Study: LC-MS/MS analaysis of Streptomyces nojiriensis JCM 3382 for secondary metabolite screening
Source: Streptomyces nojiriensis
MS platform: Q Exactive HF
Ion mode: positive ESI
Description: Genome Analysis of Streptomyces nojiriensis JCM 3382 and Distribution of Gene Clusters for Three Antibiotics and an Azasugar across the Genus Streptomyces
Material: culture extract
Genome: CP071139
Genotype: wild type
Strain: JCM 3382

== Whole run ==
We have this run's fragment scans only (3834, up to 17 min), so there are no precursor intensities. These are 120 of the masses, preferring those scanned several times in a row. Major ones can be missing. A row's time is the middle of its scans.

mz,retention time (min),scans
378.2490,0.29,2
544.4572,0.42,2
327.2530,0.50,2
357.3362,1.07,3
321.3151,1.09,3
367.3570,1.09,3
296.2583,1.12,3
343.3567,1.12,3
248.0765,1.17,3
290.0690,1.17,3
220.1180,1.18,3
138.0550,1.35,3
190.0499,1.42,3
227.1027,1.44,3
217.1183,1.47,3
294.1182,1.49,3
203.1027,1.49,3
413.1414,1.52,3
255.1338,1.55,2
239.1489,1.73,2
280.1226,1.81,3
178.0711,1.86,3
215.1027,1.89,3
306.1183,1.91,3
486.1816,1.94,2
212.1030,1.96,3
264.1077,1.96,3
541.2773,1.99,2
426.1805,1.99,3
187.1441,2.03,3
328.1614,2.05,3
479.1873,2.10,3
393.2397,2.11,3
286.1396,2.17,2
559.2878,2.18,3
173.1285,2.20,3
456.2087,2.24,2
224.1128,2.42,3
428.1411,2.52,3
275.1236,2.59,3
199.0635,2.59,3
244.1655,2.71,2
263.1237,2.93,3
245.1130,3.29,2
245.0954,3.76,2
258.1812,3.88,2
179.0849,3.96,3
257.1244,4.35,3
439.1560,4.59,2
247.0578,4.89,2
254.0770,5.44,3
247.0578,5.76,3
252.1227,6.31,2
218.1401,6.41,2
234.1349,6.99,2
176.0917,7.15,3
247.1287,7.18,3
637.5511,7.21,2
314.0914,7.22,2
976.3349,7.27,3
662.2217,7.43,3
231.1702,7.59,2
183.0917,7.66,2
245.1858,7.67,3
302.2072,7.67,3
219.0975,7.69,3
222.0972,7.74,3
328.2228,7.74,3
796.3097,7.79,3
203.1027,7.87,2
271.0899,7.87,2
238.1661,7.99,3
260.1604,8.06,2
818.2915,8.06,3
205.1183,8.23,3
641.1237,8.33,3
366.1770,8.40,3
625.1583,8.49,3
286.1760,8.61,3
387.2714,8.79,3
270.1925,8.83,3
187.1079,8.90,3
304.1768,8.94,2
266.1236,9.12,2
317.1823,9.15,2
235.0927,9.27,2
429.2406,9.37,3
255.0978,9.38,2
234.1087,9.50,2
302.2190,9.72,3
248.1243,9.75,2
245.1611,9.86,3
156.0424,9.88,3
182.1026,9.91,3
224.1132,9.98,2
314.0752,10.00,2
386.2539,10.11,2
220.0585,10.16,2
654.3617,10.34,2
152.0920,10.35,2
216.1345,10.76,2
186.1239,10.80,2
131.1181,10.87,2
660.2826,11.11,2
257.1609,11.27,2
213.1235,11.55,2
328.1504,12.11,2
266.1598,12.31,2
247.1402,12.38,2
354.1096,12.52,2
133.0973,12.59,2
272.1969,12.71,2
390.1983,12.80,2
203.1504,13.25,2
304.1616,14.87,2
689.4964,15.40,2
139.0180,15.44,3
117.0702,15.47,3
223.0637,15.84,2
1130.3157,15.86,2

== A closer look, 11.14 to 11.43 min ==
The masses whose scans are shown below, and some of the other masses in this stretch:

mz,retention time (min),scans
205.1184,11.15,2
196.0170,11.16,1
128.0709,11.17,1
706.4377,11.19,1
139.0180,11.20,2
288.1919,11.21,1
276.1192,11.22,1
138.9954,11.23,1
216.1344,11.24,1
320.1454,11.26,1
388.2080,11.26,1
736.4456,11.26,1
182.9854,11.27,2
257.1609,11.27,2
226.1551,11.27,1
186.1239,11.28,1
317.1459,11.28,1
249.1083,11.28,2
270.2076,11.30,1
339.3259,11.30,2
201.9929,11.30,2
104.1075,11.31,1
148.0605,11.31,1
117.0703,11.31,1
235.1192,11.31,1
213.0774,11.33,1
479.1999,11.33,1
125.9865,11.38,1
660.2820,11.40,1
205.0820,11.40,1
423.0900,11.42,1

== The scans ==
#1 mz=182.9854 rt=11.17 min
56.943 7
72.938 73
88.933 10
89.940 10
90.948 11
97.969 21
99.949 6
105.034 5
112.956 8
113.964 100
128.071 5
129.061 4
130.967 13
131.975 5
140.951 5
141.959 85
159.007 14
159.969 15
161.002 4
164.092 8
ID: Likely inorganic or metal-containing ion. Estimated probability 0.80.

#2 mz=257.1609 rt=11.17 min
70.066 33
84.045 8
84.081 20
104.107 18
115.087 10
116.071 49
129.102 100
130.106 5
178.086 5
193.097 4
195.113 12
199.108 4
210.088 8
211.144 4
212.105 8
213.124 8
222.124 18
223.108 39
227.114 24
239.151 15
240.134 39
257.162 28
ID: Composition C11H21N4O3+; not identified further. Estimated probability 0.99. Likely class: Carboxylic acids and derivatives.
Possible structures (probability):
NCCCCC1NC(=O)C(CCC(N)=O)NC1=O as [M+H]+ (in silico): 6%
NC(=O)CCC(N)C(=O)NC1CCCCNC1=O as [M+H]+ (in silico): 5%
Gln-Lys, NCCCCC(NC(=O)C(N)CCC(N)=O)C(=O)O as [M+H-H2O]+: 4%
something else: 85%
Peak assignments:
70.066 C4H8N+
84.045 C4H6NO+
84.081 C5H10N+
104.107 C5H14NO+
115.087 C5H11N2O+
116.071 C5H10NO2+
129.102 C6H13N2O+
178.086 C10H12NO2+
193.097 C10H13N2O2+
195.113 C10H15N2O2+ (CH6N2O lost)
199.108 C9H15N2O3+ (C2H6N2 lost)
213.124 C10H17N2O3+ (CH4N2 lost)
222.124 C11H16N3O2+ (H2O + NH3 lost)
227.114 C9H15N4O3+ (C2H6 lost)
239.151 C11H19N4O2+ (H2O lost)
240.134 C11H18N3O3+ (NH3 lost)
257.162 precursor

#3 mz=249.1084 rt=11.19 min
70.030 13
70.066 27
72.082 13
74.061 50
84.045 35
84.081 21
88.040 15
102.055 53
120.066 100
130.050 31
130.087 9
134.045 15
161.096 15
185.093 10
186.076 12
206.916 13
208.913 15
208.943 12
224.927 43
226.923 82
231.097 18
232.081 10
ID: [M+H]+ of C9H16N2O6; a weak lead is gamma-glutamylthreonine, CC(O)C(NC(=O)CCC(N)C(=O)O)C(=O)O or something close to it. Estimated probability 0.51.
Possible structures for C9H16N2O6 [M+H]+ (probability):
gamma-glutamylthreonine, CC(O)C(NC(=O)CCC(N)C(=O)O)C(=O)O: 36%
something else: 64%
Peak assignments:
70.030 C3H4NO+
70.066 C4H8N+
72.082 C4H10N+
74.061 C3H8NO+
84.045 C4H6NO+
84.081 C5H10N+
88.040 C3H6NO2+
102.055 C4H8NO2+
120.066 C4H10NO3+
130.050 C5H8NO3+
130.087 C6H12NO2+
134.045 C4H8NO4+
185.093 C8H13N2O3+ (CH2O2 + H2O lost)
186.076 C8H12NO4+ (CH5NO2 lost)

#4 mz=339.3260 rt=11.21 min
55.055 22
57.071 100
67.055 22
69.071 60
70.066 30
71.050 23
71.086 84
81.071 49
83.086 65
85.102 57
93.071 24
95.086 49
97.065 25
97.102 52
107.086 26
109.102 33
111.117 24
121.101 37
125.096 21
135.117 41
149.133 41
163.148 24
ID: Small ions: 135.117 C10H15+, 125.096 C8H13O+, 121.101 C9H13+, 111.117 C8H15+, 109.102 C8H13+, 107.086 C8H11+, 97.102 C7H13+, 97.065 C6H9O+, 95.086 C7H11+, 93.071 C7H9+, 85.102 C6H13+. No confident formula. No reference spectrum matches.

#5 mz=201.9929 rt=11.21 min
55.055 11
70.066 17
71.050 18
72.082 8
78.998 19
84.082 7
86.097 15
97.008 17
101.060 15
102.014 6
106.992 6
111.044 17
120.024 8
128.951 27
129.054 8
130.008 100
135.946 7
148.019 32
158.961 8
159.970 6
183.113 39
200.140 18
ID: No confident formula. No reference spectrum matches.

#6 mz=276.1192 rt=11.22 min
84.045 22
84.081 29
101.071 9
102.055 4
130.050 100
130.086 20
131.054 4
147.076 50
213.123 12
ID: Composition C10H18N3O6+; not identified further. Estimated probability 1.00. Likely class: Carboxylic acids and derivatives.
Peak assignments:
84.045 C4H6NO+
84.081 C5H10N+
101.071 C4H9N2O+
102.055 C4H8NO2+
130.050 C5H8NO3+
130.086 C6H12NO2+
147.076 C5H11N2O3+

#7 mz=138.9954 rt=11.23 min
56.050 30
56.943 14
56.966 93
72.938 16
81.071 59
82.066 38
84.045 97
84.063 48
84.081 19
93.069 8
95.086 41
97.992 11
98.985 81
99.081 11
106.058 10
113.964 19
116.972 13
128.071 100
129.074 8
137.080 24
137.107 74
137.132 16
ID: No confident formula. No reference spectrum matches.

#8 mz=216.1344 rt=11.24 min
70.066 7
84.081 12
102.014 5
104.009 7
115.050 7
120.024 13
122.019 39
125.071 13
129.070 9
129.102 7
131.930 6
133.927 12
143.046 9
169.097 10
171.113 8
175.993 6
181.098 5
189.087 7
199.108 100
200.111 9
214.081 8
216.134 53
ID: Best ion formula, uncertain: C9H18N3O3+. The call may need more than this one scan. Estimated probability 0.83.
Peak assignments:
70.066 C4H8N+
84.081 C5H10N+
115.050 C4H7N2O2+
125.071 C6H9N2O+ (C3H9NO2 lost)
129.102 C6H13N2O+ (C3H5NO2 lost)
143.046 C5H7N2O3+ (C4H11N lost)
169.097 C8H13N2O2+ (CH5NO lost)
171.113 C8H15N2O2+ (CH3NO lost)
181.098 C9H13N2O2+ (H2O + NH3 lost)
199.108 C9H15N2O3+ (NH3 lost)
216.134 precursor

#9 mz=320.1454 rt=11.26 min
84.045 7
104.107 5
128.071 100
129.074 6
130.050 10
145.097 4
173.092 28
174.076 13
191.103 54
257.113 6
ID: [M+H]+ of C12H21N3O7; a weak lead is gamma-glutamyl-meso-diaminopimelic acid, NC(CCCC(NC(=O)CCC(N)C(=O)O)C(=O)O)C(=O)O or something close to it. Estimated probability 0.51. Likely class: Carboxylic acids and derivatives.
Possible structures for C12H21N3O7 [M+H]+ (probability):
gamma-glutamyl-meso-diaminopimelic acid, NC(CCCC(NC(=O)CCC(N)C(=O)O)C(=O)O)C(=O)O: 26%
something else: 74%
Peak assignments:
84.045 C4H6NO+
104.107 C5H14NO+
128.071 C6H10NO2+
130.050 C5H8NO3+
145.097 C6H13N2O2+
173.092 C7H13N2O3+
174.076 C7H12NO4+
191.103 C7H15N2O4+
257.113 C11H17N2O5+ (CH5NO2 lost)

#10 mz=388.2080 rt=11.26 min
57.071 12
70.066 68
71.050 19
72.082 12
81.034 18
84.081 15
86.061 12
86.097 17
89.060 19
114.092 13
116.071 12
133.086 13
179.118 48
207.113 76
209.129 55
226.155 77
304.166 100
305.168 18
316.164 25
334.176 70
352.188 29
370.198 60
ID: Ion C17H30N3O7+, likely [M+H]+ of C17H29N3O7; structure open. Estimated probability 0.78. Likely class: Carboxylic acids and derivatives.
Possible structures for C17H29N3O7 [M+H]+ (probability):
O=C(CNCCCCC1NC(=O)C2CCCN2C1=O)C(O)C(O)C(O)CO (in silico): 20%
something else: 80%
Peak assignments:
57.071 C4H9+
70.066 C4H8N+
71.050 C4H7O+
72.082 C4H10N+
81.034 C5H5O+
84.081 C5H10N+
86.061 C4H8NO+
86.097 C5H12N+
89.060 C4H9O2+
114.092 C6H12NO+
116.071 C5H10NO2+
133.086 C6H13O3+
179.118 C10H15N2O+
207.113 C11H15N2O2+
209.129 C11H17N2O2+
226.155 C11H20N3O2+
304.166 C16H22N3O3+
316.164 C14H24N2O6+•
334.176 C17H24N3O4+ (3 H2O lost)
352.188 C17H26N3O5+ (2 H2O lost)
370.198 C17H28N3O6+ (H2O lost)

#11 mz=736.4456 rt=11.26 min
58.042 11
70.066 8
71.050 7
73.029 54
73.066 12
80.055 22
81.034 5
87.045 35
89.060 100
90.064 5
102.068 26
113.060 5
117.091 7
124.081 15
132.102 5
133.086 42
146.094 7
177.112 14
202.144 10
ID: Small ions: 133.086 C6H13O3+, 132.102 C6H14NO2+, 117.091 C6H13O2+, 89.060 C4H9O2+, 87.045 C4H7O2+, 81.034 C5H5O+. No confident formula. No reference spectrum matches.

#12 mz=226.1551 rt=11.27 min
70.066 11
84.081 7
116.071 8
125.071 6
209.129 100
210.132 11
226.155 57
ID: Composition C11H20N3O2+; not identified further. Estimated probability 0.99. Likely class: Carboxylic acids and derivatives.
Peak assignments:
70.066 C4H8N+
84.081 C5H10N+
116.071 C5H10NO2+
125.071 C6H9N2O+
209.129 C11H17N2O2+ (NH3 lost)
226.155 precursor

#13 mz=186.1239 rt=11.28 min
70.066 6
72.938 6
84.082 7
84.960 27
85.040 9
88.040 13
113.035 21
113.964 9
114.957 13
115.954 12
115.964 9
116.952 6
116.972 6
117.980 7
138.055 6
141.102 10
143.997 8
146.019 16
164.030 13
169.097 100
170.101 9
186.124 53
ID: Best ion formula, uncertain: C8H16N3O2+. Estimated probability 0.78.
Peak assignments:
70.066 C4H8N+
84.082 C5H10N+
85.040 C3H5N2O+
88.040 C3H6NO2+ (C5H10N2 lost)
113.035 C4H5N2O2+ (C4H11N lost)
141.102 C7H13N2O+ (CH3NO lost)
169.097 C8H13N2O2+ (NH3 lost)
186.124 precursor

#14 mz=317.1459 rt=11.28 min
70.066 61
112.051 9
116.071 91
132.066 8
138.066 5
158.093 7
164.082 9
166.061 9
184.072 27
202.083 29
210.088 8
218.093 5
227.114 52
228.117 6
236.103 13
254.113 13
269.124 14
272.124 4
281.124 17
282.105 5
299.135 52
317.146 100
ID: Ion C12H21N4O6+, likely [M+H]+ of C12H20N4O6; structure open. Estimated probability 0.95.
Possible structures for C12H20N4O6 [M+H]+ (probability):
NC(CCCN=C1N=C(CC(O)C(O)CO)C(=O)N1)C(=O)O: 35%
something else: 65%
Peak assignments:
70.066 C4H8N+
112.051 C4H6N3O+
116.071 C5H10NO2+
132.066 C5H10NO3+
138.066 C6H8N3O+
158.093 C6H12N3O2+
164.082 C8H10N3O+
166.061 C7H8N3O2+
184.072 C7H10N3O3+
202.083 C7H12N3O4+
210.088 C9H12N3O3+
218.093 C11H12N3O2+
227.114 C9H15N4O3+ (C3H6O3 lost)
236.103 C11H14N3O3+
269.124 C11H17N4O4+ (CH4O2 lost)
272.124 C11H18N3O5+ (CH3NO lost)
281.124 C12H17N4O4+ (2 H2O lost)
299.135 C12H19N4O5+ (H2O lost)
317.146 precursor

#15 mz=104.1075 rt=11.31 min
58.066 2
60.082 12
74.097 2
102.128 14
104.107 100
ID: Best ion formula, uncertain: C5H14NO+. Estimated probability 0.76.
Peak assignments:
58.066 C3H8N+ (C2H6O lost)
60.082 C3H10N+ (C2H4O lost)
74.097 C4H12N+ (CH2O lost)
104.107 precursor

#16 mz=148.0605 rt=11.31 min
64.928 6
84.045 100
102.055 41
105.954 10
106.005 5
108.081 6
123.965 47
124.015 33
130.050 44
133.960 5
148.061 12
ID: C5H9NO4, seen as [M+H]+; assigned to glutamic acid, NC(CCC(=O)O)C(=O)O. Estimated probability 0.92. Likely class: Carboxylic acids and derivatives.
Possible structures for C5H9NO4 [M+H]+ (probability):
glutamic acid, NC(CCC(=O)O)C(=O)O: 92%
something else: 8%
Peak assignments:
84.045 C4H6NO+ (CH2O2 + H2O lost)
102.055 C4H8NO2+ (CH2O2 lost)
130.050 C5H8NO3+ (H2O lost)
148.061 precursor

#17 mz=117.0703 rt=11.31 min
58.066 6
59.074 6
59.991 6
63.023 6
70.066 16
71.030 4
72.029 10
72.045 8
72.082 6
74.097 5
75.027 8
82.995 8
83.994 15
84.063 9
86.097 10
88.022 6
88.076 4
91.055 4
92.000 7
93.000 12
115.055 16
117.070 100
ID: Small ions: 115.055 C9H7+, 91.055 C7H7+, 63.023 C5H3+. No confident formula. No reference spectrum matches.

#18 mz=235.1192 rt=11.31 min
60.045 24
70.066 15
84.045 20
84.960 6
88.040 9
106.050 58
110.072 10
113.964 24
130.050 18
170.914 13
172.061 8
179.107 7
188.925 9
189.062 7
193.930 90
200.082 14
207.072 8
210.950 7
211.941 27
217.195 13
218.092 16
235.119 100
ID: Best ion formula, uncertain: C11H15N4O2+. The call may need more than this one scan. Much of the strong signal is not assigned to this ion.

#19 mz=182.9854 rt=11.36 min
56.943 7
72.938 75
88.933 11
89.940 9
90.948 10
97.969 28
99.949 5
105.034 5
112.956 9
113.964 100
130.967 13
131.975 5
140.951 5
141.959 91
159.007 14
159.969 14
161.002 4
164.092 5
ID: Likely inorganic or metal-containing ion. Estimated probability 0.80.

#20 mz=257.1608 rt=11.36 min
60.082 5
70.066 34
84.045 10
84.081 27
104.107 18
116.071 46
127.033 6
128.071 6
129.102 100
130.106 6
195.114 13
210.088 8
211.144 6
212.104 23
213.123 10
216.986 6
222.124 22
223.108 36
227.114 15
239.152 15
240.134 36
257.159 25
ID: Composition C11H21N4O3+; not identified further. Estimated probability 0.99. Likely class: Carboxylic acids and derivatives.
Possible structures (probability):
NCCCCC1NC(=O)C(CCC(N)=O)NC1=O as [M+H]+ (in silico): 6%
NC(=O)CCC(N)C(=O)NC1CCCCNC1=O as [M+H]+ (in silico): 5%
Gln-Lys, NCCCCC(NC(=O)C(N)CCC(N)=O)C(=O)O as [M+H-H2O]+: 4%
something else: 85%
Peak assignments:
60.082 C3H10N+
70.066 C4H8N+
84.045 C4H6NO+
84.081 C5H10N+
104.107 C5H14NO+
116.071 C5H10NO2+
128.071 C6H10NO2+
129.102 C6H13N2O+
195.114 C10H15N2O2+ (CH6N2O lost)
212.104 C9H14N3O3+ (C2H7N lost)
222.124 C11H16N3O2+ (H2O + NH3 lost)
227.114 C9H15N4O3+ (C2H6 lost)
240.134 C11H18N3O3+ (NH3 lost)
257.159 precursor

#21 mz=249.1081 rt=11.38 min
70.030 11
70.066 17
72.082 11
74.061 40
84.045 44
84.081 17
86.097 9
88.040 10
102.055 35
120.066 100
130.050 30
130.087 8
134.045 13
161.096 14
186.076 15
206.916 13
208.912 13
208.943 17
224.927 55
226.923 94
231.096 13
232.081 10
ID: [M+H]+ of C9H16N2O6; a weak lead is gamma-glutamylthreonine, CC(O)C(NC(=O)CCC(N)C(=O)O)C(=O)O or something close to it. Estimated probability 0.51.
Possible structures for C9H16N2O6 [M+H]+ (probability):
gamma-glutamylthreonine, CC(O)C(NC(=O)CCC(N)C(=O)O)C(=O)O: 36%
something else: 64%
Peak assignments:
70.030 C3H4NO+
70.066 C4H8N+
72.082 C4H10N+
74.061 C3H8NO+
84.045 C4H6NO+
84.081 C5H10N+
86.097 C5H12N+
88.040 C3H6NO2+
102.055 C4H8NO2+
120.066 C4H10NO3+
130.050 C5H8NO3+
130.087 C6H12NO2+
134.045 C4H8NO4+
186.076 C8H12NO4+ (CH5NO2 lost)

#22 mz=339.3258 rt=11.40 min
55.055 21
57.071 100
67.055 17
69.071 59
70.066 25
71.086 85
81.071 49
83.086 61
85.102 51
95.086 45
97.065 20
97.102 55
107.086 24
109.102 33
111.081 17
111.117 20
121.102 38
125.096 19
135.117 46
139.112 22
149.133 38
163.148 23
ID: Small ions: 139.112 C9H15O+, 135.117 C10H15+, 125.096 C8H13O+, 121.102 C9H13+, 111.117 C8H15+, 111.081 C7H11O+, 109.102 C8H13+, 107.086 C8H11+, 97.102 C7H13+, 97.065 C6H9O+, 95.086 C7H11+, 85.102 C6H13+, 83.086 C6H11+. No confident formula. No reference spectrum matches.

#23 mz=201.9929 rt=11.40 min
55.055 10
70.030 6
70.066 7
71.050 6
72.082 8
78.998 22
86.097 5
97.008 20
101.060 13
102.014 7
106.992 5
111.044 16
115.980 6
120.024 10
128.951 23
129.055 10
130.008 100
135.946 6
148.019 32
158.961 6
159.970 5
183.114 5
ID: No confident formula. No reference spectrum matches.

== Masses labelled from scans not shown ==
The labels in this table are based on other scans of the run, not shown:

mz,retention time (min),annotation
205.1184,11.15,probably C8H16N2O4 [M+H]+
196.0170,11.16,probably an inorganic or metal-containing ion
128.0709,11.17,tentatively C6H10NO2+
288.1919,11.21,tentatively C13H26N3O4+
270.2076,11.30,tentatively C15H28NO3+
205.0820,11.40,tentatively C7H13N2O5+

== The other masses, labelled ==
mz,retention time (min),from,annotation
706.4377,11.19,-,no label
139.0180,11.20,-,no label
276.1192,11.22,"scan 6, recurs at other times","C10H18N3O6+ (perhaps background, or a peak's tail)"
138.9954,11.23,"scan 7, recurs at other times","no label (perhaps background, or a peak's tail)"
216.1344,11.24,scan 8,tentatively C9H18N3O3+
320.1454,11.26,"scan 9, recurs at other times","tentatively gamma-glutamyl-meso-diaminopimelic acid or an isomer, C12H21N3O7 [M+H]+ (perhaps background, or a peak's tail)"
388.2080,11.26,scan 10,probably C17H29N3O7 [M+H]+
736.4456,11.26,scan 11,no label
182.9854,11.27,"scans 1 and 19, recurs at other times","probably an inorganic or metal-containing ion (perhaps background, or a peak's tail)"
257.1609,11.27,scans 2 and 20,C11H21N4O3+
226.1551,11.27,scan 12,C11H20N3O2+
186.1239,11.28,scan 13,tentatively C8H16N3O2+
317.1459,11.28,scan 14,probably C12H20N4O6 [M+H]+
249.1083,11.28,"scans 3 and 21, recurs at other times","tentatively gamma-glutamylthreonine or an isomer, C9H16N2O6 [M+H]+ (perhaps background, or a peak's tail)"
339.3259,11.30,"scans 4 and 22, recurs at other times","no label (perhaps background, or a peak's tail)"
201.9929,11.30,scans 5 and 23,no label
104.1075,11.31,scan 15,tentatively C5H14NO+
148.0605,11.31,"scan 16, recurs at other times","glutamic acid, C5H9NO4 [M+H]+ (perhaps background, or a peak's tail)"
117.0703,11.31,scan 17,no label
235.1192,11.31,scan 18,tentatively C11H15N4O2+ (the spectrum may be mixed)
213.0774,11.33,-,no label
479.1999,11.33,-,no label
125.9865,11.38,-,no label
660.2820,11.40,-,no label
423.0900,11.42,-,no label